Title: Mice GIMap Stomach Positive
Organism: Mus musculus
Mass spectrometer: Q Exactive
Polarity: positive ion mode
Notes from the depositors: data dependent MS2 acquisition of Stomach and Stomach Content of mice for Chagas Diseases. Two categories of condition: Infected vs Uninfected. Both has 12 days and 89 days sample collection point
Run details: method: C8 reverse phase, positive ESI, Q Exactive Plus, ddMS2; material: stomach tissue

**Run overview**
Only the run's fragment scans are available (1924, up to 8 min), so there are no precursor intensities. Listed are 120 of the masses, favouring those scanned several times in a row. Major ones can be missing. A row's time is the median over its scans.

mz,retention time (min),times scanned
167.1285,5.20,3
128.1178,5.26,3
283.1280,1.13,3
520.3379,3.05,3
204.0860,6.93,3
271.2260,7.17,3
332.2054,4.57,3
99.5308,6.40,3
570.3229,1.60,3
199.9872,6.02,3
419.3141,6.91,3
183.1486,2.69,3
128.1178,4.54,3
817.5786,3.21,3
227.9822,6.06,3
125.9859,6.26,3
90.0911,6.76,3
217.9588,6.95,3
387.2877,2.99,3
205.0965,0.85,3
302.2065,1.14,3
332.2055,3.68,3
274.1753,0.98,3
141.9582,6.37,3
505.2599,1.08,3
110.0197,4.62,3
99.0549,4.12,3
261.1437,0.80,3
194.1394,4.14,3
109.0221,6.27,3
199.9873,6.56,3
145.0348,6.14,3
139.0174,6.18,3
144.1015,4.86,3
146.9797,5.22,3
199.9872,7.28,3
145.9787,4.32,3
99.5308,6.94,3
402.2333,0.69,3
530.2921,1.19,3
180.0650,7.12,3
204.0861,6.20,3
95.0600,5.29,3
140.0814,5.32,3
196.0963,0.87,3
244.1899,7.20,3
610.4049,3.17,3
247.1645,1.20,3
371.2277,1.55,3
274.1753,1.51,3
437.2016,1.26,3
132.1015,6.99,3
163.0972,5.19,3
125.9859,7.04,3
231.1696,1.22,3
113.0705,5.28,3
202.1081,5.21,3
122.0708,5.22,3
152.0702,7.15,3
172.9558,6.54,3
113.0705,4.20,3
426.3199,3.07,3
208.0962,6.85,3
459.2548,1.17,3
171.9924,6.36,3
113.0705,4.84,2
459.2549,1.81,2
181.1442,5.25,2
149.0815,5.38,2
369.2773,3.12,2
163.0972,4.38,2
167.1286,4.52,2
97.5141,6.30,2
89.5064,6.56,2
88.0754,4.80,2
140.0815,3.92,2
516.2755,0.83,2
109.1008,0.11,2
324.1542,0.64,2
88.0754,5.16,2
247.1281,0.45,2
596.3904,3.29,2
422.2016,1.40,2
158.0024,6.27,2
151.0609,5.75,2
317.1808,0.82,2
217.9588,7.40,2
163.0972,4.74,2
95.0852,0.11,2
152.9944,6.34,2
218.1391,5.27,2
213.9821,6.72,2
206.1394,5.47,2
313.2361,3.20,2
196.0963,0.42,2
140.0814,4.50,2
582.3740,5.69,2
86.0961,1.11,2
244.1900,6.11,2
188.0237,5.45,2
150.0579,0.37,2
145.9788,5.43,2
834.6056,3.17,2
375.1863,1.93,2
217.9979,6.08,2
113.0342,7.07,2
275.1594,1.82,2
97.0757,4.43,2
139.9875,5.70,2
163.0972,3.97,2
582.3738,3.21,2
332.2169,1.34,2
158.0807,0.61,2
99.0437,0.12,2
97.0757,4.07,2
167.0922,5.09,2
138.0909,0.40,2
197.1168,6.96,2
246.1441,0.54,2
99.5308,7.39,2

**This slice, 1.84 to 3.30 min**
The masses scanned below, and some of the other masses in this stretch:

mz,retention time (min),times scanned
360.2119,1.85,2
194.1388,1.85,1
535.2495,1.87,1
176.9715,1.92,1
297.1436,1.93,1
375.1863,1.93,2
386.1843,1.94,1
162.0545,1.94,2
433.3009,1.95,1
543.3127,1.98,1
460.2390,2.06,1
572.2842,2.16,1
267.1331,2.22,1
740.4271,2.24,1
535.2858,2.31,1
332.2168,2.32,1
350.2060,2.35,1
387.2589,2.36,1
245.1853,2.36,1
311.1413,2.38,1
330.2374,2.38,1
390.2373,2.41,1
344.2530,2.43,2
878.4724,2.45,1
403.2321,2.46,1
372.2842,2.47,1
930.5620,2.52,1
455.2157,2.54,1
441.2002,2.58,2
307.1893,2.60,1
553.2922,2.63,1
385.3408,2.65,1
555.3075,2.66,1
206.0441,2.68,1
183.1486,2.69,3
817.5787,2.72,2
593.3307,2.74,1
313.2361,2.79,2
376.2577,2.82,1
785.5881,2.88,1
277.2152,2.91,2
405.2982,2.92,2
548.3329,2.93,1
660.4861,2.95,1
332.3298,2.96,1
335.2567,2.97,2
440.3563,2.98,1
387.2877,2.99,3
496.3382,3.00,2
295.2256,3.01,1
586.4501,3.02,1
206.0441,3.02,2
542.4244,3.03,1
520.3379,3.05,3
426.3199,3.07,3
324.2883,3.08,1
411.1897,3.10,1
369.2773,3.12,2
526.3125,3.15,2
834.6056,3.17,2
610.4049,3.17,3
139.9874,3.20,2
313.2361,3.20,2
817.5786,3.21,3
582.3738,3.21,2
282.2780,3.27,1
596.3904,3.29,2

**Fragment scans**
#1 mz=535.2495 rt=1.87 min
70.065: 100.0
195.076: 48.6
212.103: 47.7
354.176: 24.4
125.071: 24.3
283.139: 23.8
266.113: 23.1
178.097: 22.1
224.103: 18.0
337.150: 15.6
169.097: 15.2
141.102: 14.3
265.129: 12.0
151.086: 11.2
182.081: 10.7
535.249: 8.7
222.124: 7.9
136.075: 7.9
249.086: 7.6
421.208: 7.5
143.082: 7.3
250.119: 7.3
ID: Assigned ions: 354.176 C15H24N5O5+, 212.103 C9H14N3O3+, 195.076 C9H11N2O3+, 70.065 C4H8N+. Likely formula C24H34N6O8 ([M+H]+, ion C24H35N6O8+). Confidence 0.98. Class: Polypeptides.
Possible structures for C24H34N6O8 [M+H]+ (probability):
CC(NC(=O)C(C)NC(=O)C1CCCN1C(=O)C(N)CC(N)=O)C(=O)NC(Cc1ccc(O)cc1)C(=O)O (in silico), p=23%
other, p=77%

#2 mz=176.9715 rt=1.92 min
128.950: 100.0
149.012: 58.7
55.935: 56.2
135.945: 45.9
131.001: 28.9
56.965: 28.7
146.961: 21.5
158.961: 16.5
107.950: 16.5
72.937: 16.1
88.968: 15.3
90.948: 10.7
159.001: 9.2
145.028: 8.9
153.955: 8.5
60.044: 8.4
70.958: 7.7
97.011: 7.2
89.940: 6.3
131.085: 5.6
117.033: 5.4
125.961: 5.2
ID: Reads as inorganic or metal-containing ion. Confidence 0.80.

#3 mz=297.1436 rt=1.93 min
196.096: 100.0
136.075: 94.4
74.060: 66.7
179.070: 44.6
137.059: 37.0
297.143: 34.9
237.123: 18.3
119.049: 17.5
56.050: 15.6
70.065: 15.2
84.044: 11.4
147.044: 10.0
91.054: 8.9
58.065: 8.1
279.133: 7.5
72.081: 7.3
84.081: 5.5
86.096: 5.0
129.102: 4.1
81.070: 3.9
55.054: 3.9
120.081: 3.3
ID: Fragment formulas: 196.096 C10H14NO3+, 136.075 C8H10NO+. Likely formula C14H20N2O5 ([M+H]+, ion C14H21N2O5+). Confidence 0.99. Class: Carboxylic acids and derivatives.
Possible structures for C14H20N2O5 [M+H]+ (probability):
COC(=O)C(Cc1ccc(O)cc1)NC(=O)C(N)C(C)O (in silico), p=22%
other, p=78%

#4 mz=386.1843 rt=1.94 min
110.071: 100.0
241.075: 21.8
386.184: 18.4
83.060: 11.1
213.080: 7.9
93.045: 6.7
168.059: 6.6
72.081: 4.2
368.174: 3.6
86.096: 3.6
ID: Assigned product ions: 241.075 C9H13N4O2S+, 213.080 C8H13N4OS+, 168.059 C7H10N3S+, 110.071 C5H8N3+, 93.045 C5H5N2+, 83.060 C4H7N2+. Likely formula C16H27N5O4S ([M+H]+, ion C16H28N5O4S+). Confidence 0.99.

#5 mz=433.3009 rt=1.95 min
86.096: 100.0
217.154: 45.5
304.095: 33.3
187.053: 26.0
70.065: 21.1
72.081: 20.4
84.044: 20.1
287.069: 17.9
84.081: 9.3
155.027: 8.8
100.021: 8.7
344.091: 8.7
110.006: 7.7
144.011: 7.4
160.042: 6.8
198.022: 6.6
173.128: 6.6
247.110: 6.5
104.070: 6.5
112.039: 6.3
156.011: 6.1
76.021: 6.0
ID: Fragments with one fitting formula: 86.096 C5H12N+, 84.081 C5H10N+, 84.044 C4H6NO+, 72.081 C4H10N+, 70.065 C4H8N+. Possible markers: 86.096 (leucine or isoleucine immonium), 84.044 (glutamate or glutamine fragment), 70.065 (proline immonium).

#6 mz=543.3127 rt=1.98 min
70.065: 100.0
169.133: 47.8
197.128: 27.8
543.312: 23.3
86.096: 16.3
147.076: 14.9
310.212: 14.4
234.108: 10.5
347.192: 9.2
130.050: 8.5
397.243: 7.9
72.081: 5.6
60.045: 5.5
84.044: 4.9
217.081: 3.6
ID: Assigned product ions: 197.128 C10H17N2O2+, 169.133 C9H17N2O+, 70.065 C4H8N+. Likely formula C24H42N6O8 ([M+H]+, ion C24H43N6O8+). Confidence 0.98. Class: Polypeptides.
Possible structures for C24H42N6O8 [M+H]+ (probability):
CCC(C)C(NC(=O)C(NC(=O)C1CCCN1)C(C)C)C(=O)NC(CO)C(=O)NC(CCC(N)=O)C(=O)O (in silico), p=17%
other, p=83%

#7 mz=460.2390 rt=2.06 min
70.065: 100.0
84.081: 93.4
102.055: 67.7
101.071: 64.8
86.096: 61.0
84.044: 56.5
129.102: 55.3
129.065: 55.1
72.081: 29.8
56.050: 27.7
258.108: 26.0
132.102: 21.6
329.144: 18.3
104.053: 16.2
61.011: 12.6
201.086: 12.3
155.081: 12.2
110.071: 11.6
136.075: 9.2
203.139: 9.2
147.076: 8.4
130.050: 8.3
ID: Fragments: 102.055 C4H8NO2+, 101.071 C4H9N2O+, 86.096 C5H12N+, 84.081 C5H10N+, 84.044 C4H6NO+, 70.065 C4H8N+. Likely formula C19H33N5O8 ([M+H]+, ion C19H34N5O8+). Confidence 0.97.

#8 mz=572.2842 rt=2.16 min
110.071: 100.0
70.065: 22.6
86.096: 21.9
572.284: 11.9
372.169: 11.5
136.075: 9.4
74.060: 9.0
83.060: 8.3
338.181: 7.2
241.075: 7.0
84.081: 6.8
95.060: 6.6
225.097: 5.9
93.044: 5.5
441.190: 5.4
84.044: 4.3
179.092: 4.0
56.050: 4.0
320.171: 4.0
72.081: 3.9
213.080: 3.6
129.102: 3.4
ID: Fragments: 372.169 C15H26N5O4S+, 110.071 C5H8N3+, 86.096 C5H12N+, 70.065 C4H8N+. Likely formula C24H41N7O7S ([M+H]+, ion C24H42N7O7S+). Confidence 0.99. Class: Polypeptides.

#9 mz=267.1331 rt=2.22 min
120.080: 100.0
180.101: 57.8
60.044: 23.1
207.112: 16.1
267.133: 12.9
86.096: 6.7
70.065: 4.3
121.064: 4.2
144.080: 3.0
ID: Fragments: 207.112 C11H15N2O2+, 180.101 C10H14NO2+, 121.064 C8H9O+, 120.080 C8H10N+, 60.044 C2H6NO+. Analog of 3-hydroxypentanoyl phenylalanine (CCC(O)CC(=O)NC(Cc1ccccc1)C(=O)O); mass difference +0.9952, +N -CH. (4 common, 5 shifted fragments) So [M+H]+ of C13H18N2O4. Treat the relationship as a lead only.

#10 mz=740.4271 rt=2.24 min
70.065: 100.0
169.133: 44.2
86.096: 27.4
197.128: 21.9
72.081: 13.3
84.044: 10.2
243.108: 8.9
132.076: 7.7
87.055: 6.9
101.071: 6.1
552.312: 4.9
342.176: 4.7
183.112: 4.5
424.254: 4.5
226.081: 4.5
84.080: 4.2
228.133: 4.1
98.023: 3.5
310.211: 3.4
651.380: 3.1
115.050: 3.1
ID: Assigned product ions: 169.133 C9H17N2O+, 86.096 C5H12N+, 70.065 C4H8N+. Likely formula C33H57N9O10 ([M+H]+, ion C33H58N9O10+). Confidence 0.96. Class: Polypeptides.

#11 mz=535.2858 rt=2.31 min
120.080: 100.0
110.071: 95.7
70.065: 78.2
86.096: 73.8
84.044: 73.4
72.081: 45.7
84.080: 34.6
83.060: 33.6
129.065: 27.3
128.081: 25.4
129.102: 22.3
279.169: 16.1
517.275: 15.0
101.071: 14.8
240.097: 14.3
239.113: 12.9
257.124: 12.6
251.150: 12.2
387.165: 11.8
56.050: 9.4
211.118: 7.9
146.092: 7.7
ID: Assigned ions: 120.080 C8H10N+, 110.071 C5H8N3+, 70.065 C4H8N+. Likely formula C25H38N6O7 ([M+H]+, ion C25H39N6O7+). Confidence 0.98. Class: Polypeptides.
Possible structures for C25H38N6O7 [M+H]+ (probability):
CCC(C)C(NC(=O)C(Cc1ccccc1)NC(=O)C(CCC(N)=O)NC(=O)C(N)CCC(N)=O)C(=O)O (in silico), p=7%
CC(C)CC(NC(=O)C(Cc1ccccc1)NC(=O)C(CCC(N)=O)NC(=O)C(N)CCC(N)=O)C(=O)O (in silico), p=7%
other, p=86%

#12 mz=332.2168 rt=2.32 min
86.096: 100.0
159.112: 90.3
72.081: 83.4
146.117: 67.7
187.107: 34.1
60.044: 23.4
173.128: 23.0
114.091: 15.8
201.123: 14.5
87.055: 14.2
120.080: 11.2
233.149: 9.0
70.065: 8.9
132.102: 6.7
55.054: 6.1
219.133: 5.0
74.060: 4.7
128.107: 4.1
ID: Assigned ions: 159.112 C7H15N2O2+, 86.096 C5H12N+. Likely formula C15H29N3O5 ([M+H]+, ion C15H30N3O5+). Confidence 0.93.
Possible structures for C15H29N3O5 [M+H]+ (probability):
Ser-Ile-Ile, CCC(C)C(NC(=O)C(NC(=O)C(N)CO)C(C)CC)C(=O)O, p=8%
Ser-Leu-Ile, CCC(C)C(NC(=O)C(CC(C)C)NC(=O)C(N)CO)C(=O)O, p=4%
Ser-Ile-Leu, CCC(C)C(NC(=O)C(N)CO)C(=O)NC(CC(C)C)C(=O)O, p=3%
other, p=85%

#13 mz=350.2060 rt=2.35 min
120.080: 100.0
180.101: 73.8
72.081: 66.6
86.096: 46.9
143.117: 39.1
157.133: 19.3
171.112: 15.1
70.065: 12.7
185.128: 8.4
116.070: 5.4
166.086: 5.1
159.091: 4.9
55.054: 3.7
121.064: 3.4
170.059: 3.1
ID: Fragments: 180.101 C10H14NO2+, 157.133 C8H17N2O+, 143.117 C7H15N2O+, 120.080 C8H10N+, 86.096 C5H12N+, 72.081 C4H10N+. Likely formula C18H27N3O4 ([M+H]+, ion C18H28N3O4+). Confidence 0.97.

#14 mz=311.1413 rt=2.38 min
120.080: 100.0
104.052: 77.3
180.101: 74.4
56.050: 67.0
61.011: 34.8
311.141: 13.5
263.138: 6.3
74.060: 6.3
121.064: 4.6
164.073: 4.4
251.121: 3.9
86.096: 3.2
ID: Fragments: 180.101 C10H14NO2+, 120.080 C8H10N+, 104.052 C4H10NS+, 56.050 C3H6N+. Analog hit: H-Met-Phe-OH | CSCCC(N)C(=O)NC(Cc1ccccc1)C(=O)O | [M+H]+ | delta +14.0157 | +CH2. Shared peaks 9, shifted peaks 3. That gives C15H22N2O3S ([M+H]+). Probably one more CH2 (methylated form or homolog); the site is not known. Treat the relationship as a lead only.

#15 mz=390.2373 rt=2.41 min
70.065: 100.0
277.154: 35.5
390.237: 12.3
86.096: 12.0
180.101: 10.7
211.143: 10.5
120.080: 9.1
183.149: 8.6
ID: Assigned ions: 277.154 C15H21N2O3+, 70.065 C4H8N+. Likely formula C21H31N3O4 ([M+H]+, ion C21H32N3O4+). Confidence 1.00.
Possible structures for C21H31N3O4 [M+H]+ (probability):
COC(=O)C(Cc1ccccc1)NC(=O)C1CCCN1C(=O)C(N)CC(C)C (in silico), p=20%
other, p=80%

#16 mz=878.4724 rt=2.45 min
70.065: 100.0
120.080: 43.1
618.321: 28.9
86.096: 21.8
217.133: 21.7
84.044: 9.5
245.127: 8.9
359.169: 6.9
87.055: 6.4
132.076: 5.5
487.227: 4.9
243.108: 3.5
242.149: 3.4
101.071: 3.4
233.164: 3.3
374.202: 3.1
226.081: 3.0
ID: Peaks explained: 120.080 C8H10N+, 70.065 C4H8N+. Likely formula C44H63N9O10 ([M+H]+, ion C44H64N9O10+). Confidence 0.91.

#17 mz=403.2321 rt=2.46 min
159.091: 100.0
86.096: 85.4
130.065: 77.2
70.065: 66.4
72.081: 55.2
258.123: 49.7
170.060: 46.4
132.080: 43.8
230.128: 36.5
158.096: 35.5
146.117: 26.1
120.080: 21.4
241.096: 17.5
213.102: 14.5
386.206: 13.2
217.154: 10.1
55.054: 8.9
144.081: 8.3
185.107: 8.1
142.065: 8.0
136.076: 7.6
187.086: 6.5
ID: Fragment formulas: 159.091 C10H11N2+, 130.065 C9H8N+, 86.096 C5H12N+, 70.065 C4H8N+. Likely formula C21H30N4O4 ([M+H]+, ion C21H31N4O4+). Confidence 0.97. Class: Polypeptides.
Possible structures for C21H30N4O4 [M+H]+ (probability):
COC(=O)C(CC(C)C)NC(=O)C(C)NC(=O)C(N)Cc1c[nH]c2ccccc12, p=43%
other, p=57%

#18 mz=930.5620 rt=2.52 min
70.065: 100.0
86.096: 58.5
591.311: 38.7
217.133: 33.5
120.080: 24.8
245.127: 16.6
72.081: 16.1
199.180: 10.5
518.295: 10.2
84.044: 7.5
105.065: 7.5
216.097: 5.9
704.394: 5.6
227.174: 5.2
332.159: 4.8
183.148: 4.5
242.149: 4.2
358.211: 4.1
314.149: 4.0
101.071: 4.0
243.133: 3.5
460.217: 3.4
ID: Fragments: 591.311 C28H43N6O8+, 86.096 C5H12N+, 70.065 C4H8N+. Likely formula C46H75N9O11 ([M+H]+, ion C46H76N9O11+). Confidence 0.91.

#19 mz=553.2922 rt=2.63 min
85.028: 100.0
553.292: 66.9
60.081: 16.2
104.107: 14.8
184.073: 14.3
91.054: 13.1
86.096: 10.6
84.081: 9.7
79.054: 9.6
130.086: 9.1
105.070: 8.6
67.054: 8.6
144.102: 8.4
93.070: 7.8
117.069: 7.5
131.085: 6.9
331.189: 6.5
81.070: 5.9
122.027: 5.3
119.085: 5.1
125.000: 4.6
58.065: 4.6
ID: Tentative formulas, best first: C28H45N2O7S+, score 0.73. Under C28H45N2O7S+: assigned product ions: 104.107 C5H14NO+, 91.054 C7H7+, 85.028 C4H5O2+, 60.081 C3H10N+.

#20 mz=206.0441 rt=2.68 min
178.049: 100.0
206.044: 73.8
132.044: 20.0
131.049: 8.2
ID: Losses from the precursor: CO to 178.049, C2H2O3 to 132.044. Fragments: 178.049 C9H8NO3+, 132.044 C8H6NO+, 131.049 C9H7O+. Tentatively xanthurenic acid, O=C(O)c1cc(O)c2cccc(O)c2n1 or a related isomer (C10H7NO4, [M+H]+). Confidence 0.60. Class: Quinolines and derivatives.
Possible structures for C10H7NO4 [M+H]+ (probability):
xanthurenic acid, O=C(O)c1cc(O)c2cccc(O)c2n1, p=42%
5-hydroxy-1-oxo-2H-isoquinoline-3-carboxylic acid, O=C(O)c1cc2c(O)cccc2c(=O)[nH]1, p=7%
(8-hydroxy-4-oxo-1H-quinolin-2-yl) formate, O=COc1cc(=O)c2cccc(O)c2[nH]1, p=5%
6-hydroxykynurenic acid, O=C(O)c1cc(=O)c2cc(O)ccc2[nH]1, p=4%
other, p=42%

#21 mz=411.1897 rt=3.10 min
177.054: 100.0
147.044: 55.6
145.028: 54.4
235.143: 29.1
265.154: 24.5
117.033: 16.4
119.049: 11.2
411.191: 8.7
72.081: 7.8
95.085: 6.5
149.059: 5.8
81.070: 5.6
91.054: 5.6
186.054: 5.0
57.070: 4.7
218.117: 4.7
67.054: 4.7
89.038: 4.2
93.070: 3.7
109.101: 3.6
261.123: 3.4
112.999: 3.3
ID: Fragments: 265.154 C14H21N2O3+, 235.143 C13H19N2O2+, 177.054 C10H9O3+, 147.044 C9H7O2+, 145.028 C9H5O2+, 117.033 C8H5O+. [M+H]+ of C23H26N2O5, probably COc1cc(C=CC(=O)NCCCCNC(=O)C=Cc2ccc(O)cc2)ccc1O. Confidence 0.72. Class: Cinnamic acids and derivatives.
Possible structures for C23H26N2O5 [M+H]+ (probability):
COc1cc(C=CC(=O)NCCCCNC(=O)C=Cc2ccc(O)cc2)ccc1O, p=72%
Coumaroyl feruloylputrescine, COc1cc(C=CC(=O)N(CCCCN)C(=O)C=Cc2ccc(O)cc2)ccc1O, p=4%
other, p=24%

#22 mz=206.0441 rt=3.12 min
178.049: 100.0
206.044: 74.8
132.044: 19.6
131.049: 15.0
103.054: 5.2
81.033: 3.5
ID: Losses from the precursor: CO to 178.049, C2H2O3 to 132.044. Tentatively xanthurenic acid, O=C(O)c1cc(O)c2cccc(O)c2n1 or a related isomer (C10H7NO4, [M+H]+). Confidence 0.58. Class: Quinolines and derivatives.
Possible structures for C10H7NO4 [M+H]+ (probability):
xanthurenic acid, O=C(O)c1cc(O)c2cccc(O)c2n1, p=41%
5-hydroxy-1-oxo-2H-isoquinoline-3-carboxylic acid, O=C(O)c1cc2c(O)cccc2c(=O)[nH]1, p=7%
(8-hydroxy-4-oxo-1H-quinolin-2-yl) formate, O=COc1cc(=O)c2cccc(O)c2[nH]1, p=5%
6-hydroxykynurenic acid, O=C(O)c1cc(=O)c2cc(O)ccc2[nH]1, p=4%
other, p=43%

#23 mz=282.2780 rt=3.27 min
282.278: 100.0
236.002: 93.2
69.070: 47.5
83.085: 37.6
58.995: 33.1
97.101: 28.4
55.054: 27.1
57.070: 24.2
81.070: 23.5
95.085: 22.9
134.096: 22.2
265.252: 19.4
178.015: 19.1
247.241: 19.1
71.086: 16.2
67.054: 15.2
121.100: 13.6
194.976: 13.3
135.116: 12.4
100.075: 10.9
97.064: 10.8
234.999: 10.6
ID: Losses from the precursor: NH3 to 265.252, H2O + NH3 to 247.241. Composition C18H36NO+; not identified further. Confidence 0.98.

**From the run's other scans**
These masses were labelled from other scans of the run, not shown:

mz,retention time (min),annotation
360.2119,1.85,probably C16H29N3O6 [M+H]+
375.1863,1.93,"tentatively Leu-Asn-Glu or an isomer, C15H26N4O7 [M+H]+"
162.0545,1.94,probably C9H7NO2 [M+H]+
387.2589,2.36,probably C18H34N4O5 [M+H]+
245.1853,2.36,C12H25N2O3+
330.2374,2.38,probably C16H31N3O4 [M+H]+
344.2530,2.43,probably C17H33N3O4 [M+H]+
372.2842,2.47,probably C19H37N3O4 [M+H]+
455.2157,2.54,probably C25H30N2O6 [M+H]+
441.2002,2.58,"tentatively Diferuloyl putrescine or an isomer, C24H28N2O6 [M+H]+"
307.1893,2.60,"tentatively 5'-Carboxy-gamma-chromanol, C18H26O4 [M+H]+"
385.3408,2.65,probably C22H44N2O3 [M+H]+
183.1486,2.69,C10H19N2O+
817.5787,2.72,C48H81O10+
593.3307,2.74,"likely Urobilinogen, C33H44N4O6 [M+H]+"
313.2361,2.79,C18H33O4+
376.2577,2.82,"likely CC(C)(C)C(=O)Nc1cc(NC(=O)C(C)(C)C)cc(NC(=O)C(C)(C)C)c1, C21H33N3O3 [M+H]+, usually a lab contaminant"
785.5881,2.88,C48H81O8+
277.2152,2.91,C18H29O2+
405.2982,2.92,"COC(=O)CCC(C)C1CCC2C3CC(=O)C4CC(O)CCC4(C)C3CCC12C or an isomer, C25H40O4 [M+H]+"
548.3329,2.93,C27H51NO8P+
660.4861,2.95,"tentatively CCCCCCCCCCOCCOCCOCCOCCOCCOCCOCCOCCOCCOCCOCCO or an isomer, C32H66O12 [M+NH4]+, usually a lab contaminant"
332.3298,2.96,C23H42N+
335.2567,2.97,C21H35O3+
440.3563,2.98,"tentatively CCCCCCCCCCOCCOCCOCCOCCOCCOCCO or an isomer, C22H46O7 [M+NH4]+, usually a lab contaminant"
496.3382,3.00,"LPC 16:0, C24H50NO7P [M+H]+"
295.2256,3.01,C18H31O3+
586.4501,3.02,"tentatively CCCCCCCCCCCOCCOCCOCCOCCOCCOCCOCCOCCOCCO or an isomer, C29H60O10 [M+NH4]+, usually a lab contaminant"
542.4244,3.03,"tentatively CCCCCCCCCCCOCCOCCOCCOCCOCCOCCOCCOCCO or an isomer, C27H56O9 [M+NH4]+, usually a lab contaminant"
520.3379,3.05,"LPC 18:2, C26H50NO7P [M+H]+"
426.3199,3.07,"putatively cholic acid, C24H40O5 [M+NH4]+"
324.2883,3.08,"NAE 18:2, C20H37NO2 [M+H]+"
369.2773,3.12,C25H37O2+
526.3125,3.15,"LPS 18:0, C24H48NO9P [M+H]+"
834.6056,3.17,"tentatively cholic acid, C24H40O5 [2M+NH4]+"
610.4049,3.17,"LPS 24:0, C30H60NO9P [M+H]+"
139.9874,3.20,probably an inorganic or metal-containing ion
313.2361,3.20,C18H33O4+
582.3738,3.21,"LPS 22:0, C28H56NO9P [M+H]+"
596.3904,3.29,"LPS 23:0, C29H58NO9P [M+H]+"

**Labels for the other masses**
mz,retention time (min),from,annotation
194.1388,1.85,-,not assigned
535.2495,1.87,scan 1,probably C24H34N6O8 [M+H]+
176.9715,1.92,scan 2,probably an inorganic or metal-containing ion
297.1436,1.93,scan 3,probably C14H20N2O5 [M+H]+
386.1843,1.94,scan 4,probably C16H27N5O4S [M+H]+
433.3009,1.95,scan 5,not assigned
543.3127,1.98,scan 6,probably C24H42N6O8 [M+H]+
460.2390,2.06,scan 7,probably C19H33N5O8 [M+H]+
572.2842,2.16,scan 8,probably C24H41N7O7S [M+H]+
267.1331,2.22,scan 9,probably C13H18N2O4 [M+H]+
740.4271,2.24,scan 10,probably C33H57N9O10 [M+H]+
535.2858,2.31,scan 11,probably C25H38N6O7 [M+H]+
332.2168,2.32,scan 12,probably C15H29N3O5 [M+H]+
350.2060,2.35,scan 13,probably C18H27N3O4 [M+H]+
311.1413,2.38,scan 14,probably C15H22N2O3S [M+H]+
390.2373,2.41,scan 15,probably C21H31N3O4 [M+H]+
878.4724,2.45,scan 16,probably C44H63N9O10 [M+H]+
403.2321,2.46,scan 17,probably C21H30N4O4 [M+H]+
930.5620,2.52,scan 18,probably C46H75N9O11 [M+H]+
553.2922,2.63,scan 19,not assigned
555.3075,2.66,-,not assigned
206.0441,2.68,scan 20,"tentatively xanthurenic acid or an isomer, C10H7NO4 [M+H]+"
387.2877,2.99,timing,probably [M+H-H2O]+ of the molecule that gives 405.2982 (C25H40O4)
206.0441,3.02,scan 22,"tentatively xanthurenic acid or an isomer, C10H7NO4 [M+H]+"
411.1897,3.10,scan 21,"likely COc1cc(C=CC(=O)NCCCCNC(=O)C=Cc2ccc(O)cc2)ccc1O, C23H26N2O5 [M+H]+"
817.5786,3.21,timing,probably [2M+H]+ of the molecule that gives 834.6056 (tentatively cholic acid)
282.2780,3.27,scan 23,C18H36NO+

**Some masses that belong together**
- At 2.92 min, 2 masses probably come from one molecule, COC(=O)CCC(C)C1CCC2C3CC(=O)C4CC(O)CCC4(C)C3CCC12C or an isomer (C25H40O4): 405.2982 [M+H]+ and 387.2877 [M+H-H2O]+.
- At 3.17 min, 2 masses probably come from one molecule, tentatively cholic acid (C24H40O5): 834.6056 [2M+NH4]+ and 817.5786 [2M+H]+.